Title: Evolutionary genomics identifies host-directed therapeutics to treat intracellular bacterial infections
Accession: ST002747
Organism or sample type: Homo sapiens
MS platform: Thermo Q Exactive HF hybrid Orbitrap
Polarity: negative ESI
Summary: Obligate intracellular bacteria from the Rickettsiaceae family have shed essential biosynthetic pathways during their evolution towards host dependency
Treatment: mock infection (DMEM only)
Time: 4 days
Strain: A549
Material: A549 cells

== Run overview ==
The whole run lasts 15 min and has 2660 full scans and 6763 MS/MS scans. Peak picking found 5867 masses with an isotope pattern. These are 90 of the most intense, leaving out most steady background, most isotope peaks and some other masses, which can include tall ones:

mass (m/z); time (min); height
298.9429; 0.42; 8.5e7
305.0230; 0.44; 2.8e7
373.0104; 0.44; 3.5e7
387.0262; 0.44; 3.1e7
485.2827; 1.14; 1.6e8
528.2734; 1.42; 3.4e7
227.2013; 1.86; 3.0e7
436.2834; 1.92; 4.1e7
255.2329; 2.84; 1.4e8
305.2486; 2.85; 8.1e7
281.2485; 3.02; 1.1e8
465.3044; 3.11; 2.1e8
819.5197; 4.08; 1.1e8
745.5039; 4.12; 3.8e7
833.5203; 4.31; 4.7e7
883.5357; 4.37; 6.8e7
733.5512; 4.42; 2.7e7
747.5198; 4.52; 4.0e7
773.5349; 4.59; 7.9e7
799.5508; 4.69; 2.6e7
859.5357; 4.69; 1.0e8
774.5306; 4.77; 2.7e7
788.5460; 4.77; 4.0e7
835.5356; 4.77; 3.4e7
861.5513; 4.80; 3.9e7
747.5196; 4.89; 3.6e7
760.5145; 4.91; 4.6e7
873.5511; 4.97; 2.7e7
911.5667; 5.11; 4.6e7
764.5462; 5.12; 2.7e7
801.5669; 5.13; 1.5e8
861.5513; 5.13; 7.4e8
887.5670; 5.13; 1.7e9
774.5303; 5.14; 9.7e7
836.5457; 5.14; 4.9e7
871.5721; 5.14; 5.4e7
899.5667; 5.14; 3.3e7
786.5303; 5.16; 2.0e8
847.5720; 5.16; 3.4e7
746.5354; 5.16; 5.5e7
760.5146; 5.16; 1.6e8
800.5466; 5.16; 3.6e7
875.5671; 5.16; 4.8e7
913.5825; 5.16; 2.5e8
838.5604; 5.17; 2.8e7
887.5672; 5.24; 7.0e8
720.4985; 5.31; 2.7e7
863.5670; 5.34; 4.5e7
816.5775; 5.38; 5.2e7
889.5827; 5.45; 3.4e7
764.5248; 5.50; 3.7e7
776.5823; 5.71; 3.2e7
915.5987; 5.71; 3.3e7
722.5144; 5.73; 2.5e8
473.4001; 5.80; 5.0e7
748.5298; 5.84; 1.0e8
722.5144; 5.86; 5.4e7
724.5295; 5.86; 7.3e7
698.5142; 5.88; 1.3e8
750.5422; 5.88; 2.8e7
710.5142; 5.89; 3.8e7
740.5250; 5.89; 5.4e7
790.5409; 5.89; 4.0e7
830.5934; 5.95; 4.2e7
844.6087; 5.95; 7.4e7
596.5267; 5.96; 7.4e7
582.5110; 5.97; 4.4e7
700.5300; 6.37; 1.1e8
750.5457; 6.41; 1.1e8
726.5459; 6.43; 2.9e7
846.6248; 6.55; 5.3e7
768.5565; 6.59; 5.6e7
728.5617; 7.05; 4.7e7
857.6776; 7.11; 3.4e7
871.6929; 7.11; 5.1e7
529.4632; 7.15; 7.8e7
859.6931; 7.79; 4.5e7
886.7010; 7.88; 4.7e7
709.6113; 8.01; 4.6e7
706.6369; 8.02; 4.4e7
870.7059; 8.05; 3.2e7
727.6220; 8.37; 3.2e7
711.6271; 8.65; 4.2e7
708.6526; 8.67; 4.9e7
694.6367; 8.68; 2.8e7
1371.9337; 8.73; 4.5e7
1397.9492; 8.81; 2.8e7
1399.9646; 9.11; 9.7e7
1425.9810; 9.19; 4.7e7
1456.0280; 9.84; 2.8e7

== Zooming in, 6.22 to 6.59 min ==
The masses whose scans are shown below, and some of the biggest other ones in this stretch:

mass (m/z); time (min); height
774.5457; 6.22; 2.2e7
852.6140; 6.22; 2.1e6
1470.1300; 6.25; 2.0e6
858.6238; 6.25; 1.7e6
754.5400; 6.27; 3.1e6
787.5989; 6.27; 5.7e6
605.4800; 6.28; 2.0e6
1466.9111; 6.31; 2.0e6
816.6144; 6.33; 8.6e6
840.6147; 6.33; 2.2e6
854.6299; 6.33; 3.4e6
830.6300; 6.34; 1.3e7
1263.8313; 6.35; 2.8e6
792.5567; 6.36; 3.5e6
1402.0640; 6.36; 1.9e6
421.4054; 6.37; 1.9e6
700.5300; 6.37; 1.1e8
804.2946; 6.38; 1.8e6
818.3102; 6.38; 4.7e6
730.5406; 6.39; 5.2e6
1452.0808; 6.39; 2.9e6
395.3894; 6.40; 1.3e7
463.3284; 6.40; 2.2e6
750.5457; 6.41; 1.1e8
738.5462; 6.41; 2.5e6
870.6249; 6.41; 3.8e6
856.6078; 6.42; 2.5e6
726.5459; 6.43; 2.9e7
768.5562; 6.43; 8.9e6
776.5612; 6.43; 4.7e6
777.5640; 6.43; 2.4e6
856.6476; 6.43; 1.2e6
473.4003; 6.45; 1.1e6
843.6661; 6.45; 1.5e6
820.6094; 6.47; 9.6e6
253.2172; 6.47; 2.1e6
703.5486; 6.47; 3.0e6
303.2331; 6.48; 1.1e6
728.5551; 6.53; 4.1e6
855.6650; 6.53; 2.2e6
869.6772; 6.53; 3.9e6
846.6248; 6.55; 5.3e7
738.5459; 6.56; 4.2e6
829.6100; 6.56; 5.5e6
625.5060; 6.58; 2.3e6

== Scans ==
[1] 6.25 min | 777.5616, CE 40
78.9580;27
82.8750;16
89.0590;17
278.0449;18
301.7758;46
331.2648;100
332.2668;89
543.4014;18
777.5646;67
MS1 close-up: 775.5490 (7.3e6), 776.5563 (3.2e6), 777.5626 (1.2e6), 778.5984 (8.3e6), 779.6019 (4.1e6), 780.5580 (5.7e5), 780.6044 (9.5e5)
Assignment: Ion formula probably C45H79NO7P-. What was isolated is the M+1 isotope of that ion.

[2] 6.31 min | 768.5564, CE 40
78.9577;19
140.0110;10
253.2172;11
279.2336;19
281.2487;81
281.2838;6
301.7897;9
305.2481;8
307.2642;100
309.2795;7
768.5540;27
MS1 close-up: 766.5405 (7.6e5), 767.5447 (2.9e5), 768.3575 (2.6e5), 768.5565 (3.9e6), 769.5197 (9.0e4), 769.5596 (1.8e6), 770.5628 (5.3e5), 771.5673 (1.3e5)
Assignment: Peaks explained: 307.2642 C20H35O2-, 281.2487 C18H33O2-, 279.2336 C18H31O2-. phosphatidylethanolamine; PE 18:1_20:2; C43H80NO8P; [M-H]-.

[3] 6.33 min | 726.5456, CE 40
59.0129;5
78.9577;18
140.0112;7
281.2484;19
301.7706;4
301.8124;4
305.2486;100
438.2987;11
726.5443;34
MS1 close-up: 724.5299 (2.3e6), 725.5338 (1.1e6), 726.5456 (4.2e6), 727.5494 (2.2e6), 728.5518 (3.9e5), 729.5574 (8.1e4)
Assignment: Assigned product ions: 438.2987 C21H45NO6P-, 305.2486 C20H33O2-, 281.2484 C18H33O2-, 140.0112 C2H7NO4P-, 59.0129 C2H3O2-. C41H77NO7P-; most likely C41H78NO7P as [M-H]-. No structure assigned. Estimated probability 0.99.

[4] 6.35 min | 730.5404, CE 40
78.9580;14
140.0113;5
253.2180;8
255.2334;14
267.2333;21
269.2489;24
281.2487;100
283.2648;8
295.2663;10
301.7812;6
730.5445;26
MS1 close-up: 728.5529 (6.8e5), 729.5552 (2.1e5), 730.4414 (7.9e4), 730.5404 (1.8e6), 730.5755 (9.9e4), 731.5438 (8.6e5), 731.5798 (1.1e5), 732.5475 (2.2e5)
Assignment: Peaks explained: 281.2487 C18H33O2-, 269.2489 C17H33O2-, 267.2333 C17H31O2-. phosphatidylethanolamine; PE 35:1; C40H78NO8P; [M-H]-.

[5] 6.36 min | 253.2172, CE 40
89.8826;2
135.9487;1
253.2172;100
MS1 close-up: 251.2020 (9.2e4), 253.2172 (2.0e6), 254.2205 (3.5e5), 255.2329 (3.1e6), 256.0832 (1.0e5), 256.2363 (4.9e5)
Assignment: Ion formula probably C16H29O2-. A better scan would help confirm this.

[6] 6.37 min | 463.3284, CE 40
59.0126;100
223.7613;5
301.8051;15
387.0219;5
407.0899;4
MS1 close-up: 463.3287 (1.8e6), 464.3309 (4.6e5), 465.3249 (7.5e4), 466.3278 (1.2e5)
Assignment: Ion formula probably C24H47O8-.

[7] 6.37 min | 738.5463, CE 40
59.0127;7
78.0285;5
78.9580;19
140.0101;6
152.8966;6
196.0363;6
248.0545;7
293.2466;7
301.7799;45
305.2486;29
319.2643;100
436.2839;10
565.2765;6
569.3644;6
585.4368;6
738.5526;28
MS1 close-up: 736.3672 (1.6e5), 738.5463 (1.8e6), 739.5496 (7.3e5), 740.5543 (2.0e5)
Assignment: C42H77NO7P-; most likely C42H78NO7P as [M-H]-. No structure assigned. Estimated probability 0.93. Class: Glycerophospholipids. A better scan would help confirm this.

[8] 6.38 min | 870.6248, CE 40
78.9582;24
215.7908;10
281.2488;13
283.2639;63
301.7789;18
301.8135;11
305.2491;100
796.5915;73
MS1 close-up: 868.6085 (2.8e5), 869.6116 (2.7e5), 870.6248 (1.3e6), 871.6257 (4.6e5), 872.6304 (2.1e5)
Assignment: Fragments: 305.2491 C20H33O2-, 283.2639 C18H35O2-, 78.9582 O3P-. C48H89NO10P-; most likely C46H86NO8P as [M+CH3COO]-. No structure assigned. Estimated probability 0.94. Class: Glycerophospholipids.

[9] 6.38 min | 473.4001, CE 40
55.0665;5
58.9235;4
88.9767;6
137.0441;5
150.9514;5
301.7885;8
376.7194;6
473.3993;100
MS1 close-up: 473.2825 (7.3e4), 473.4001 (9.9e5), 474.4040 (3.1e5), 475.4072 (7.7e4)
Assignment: Ion formula probably C31H53O3-. A better scan would help confirm this.

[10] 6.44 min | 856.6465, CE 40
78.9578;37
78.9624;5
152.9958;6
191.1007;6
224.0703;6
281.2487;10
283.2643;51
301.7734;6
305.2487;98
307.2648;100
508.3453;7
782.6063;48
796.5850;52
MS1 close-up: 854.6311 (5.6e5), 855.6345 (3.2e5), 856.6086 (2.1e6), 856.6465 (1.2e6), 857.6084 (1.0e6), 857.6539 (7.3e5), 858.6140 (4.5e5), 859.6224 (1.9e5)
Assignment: C48H91NO9P-; most likely C46H88NO7P as [M+CH3COO]-. No structure assigned. A better scan would help confirm this. Estimated probability 0.90. The spectrum may be mixed.

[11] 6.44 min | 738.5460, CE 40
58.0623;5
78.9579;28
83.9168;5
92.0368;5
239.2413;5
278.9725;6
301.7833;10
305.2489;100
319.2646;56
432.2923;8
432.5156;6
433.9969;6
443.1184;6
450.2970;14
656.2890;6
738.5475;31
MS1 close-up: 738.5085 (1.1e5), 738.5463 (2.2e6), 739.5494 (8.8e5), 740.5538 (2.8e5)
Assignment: A weak lead: PC O-34:4, C42H78NO7P, [M-H]-. A better scan would help confirm this. Estimated probability 0.69.

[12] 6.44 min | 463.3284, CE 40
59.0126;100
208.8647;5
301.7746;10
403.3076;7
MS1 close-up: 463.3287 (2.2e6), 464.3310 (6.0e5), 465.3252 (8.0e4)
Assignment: Ion formula probably C24H47O8-. A better scan would help confirm this.

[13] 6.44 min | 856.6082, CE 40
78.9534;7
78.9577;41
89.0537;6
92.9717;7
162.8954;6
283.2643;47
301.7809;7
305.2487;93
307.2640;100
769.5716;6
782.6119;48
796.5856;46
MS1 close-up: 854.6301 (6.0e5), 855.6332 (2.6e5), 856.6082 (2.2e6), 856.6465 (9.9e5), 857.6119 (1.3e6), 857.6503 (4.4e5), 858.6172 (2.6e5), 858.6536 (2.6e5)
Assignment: Comes out with scan 8, and the two masses fit one molecule, C46H86NO8P, as [M+CH3COO]- there and [M+HCOO]- here. Peaks explained: 796.5856 C45H83NO8P-, 307.2640 C20H35O2-, 305.2487 C20H33O2-, 283.2643 C18H35O2-. Lipid: PC 18:0_20:3 (C46H86NO8P, [M+HCOO]-). Chain lengths come from the fragments; sn-positions and double-bond positions are open.

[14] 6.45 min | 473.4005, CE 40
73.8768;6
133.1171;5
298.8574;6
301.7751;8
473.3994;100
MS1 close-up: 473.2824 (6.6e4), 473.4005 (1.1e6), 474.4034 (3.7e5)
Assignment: Ion formula probably C31H53O3-.

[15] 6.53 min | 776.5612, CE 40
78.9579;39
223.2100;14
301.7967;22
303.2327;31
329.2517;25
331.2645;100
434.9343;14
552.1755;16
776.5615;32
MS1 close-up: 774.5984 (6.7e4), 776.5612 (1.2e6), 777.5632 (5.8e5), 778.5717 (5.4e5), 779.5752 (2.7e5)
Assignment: C45H79NO7P-; most likely C45H80NO7P as [M-H]-. No structure assigned. Estimated probability 0.93. Class: Glycerophospholipids. A better scan would help confirm this.

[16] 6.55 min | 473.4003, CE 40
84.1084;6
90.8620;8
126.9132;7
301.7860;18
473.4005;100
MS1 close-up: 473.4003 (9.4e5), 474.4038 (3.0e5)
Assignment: Ion formula probably C31H53O3-. A better scan would help confirm this.

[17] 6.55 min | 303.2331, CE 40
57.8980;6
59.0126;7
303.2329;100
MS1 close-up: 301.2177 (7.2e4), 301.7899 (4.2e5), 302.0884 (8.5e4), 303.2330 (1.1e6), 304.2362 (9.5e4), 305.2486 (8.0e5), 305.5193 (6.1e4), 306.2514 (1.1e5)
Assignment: The ion is C20H31O2-. A better scan would help confirm this.

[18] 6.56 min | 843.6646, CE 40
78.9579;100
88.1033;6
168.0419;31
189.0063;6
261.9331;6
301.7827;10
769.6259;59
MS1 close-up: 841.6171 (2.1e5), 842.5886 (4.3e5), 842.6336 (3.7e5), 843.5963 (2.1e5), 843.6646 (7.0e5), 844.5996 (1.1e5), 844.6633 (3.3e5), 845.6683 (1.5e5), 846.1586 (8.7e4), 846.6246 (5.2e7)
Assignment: Ion formula probably C47H92N2O8P-.

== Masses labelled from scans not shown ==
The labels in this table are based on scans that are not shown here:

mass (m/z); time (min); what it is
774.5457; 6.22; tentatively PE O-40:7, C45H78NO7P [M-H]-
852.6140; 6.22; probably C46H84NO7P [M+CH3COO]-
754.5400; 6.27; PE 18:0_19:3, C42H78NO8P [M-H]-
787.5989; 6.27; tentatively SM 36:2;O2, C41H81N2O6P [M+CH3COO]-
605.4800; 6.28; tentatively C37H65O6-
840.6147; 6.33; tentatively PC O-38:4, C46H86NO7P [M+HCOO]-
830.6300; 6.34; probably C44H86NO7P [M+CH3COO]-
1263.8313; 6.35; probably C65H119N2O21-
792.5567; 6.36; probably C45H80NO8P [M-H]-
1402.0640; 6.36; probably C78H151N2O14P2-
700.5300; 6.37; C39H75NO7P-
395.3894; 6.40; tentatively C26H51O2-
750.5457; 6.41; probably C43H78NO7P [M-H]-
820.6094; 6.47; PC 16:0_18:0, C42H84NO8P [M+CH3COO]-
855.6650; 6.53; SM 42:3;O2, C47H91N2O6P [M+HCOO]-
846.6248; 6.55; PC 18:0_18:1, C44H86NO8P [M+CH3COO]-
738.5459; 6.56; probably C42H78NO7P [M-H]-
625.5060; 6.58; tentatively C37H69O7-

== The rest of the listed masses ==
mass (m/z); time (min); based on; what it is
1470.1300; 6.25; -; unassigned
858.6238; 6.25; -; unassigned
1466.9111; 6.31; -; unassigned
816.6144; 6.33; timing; probably [M+HCOO]- of the molecule that gives 830.6300 (C44H86NO7P)
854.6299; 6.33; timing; probably [M+CH3COO]- of the molecule that gives 840.6147 (tentatively PC O-38:4)
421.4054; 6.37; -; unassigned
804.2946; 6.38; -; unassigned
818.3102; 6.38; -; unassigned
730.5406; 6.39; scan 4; PE 35:1, C40H78NO8P [M-H]-
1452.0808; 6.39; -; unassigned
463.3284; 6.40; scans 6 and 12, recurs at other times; tentatively C24H47O8- (perhaps background, or a peak's tail)
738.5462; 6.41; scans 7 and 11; tentatively PC O-34:4, C42H78NO7P [M-H]-
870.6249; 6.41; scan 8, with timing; probably [M+CH3COO]- of the molecule that gives 856.6078 (PC 18:0_20:3)
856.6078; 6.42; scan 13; PC 18:0_20:3, C46H86NO8P [M+HCOO]-
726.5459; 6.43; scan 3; probably C41H78NO7P [M-H]-
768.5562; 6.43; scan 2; PE 18:1_20:2, C43H80NO8P [M-H]-
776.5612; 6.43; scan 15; probably C45H80NO7P [M-H]-
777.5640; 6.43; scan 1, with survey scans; probably an isotope peak of 776.5612
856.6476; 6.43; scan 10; probably C46H88NO7P [M+CH3COO]- (the spectrum may be mixed)
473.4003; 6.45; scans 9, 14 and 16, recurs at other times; tentatively C31H53O3- (perhaps background, or a peak's tail)
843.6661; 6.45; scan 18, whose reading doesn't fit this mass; unassigned
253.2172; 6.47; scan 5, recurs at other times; tentatively C16H29O2- (perhaps background, or a peak's tail)
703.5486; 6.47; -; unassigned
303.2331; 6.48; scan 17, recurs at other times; probably C20H31O2- (perhaps background, or a peak's tail)
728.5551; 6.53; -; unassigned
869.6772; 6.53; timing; probably [M+CH3COO]- of the molecule that gives 855.6650 (SM 42:3;O2)
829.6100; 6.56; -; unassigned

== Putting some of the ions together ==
- At 6.33 min, 2 masses probably come from one molecule, tentatively PC O-38:4 (C46H86NO7P): 840.6147 [M+HCOO]- and 854.6299 [M+CH3COO]-.
- At 6.34 min, 2 masses probably come from one molecule, C44H86NO7P: 830.6300 [M+CH3COO]- and 816.6144 [M+HCOO]-.
- At 6.42 min, 2 masses probably come from one molecule, PC 18:0_20:3 (C46H86NO8P): 856.6078 [M+HCOO]- and 870.6249 [M+CH3COO]-.
- At 6.53 min, 2 masses probably come from one molecule, SM 42:3;O2 (C47H91N2O6P): 855.6650 [M+HCOO]- and 869.6772 [M+CH3COO]-.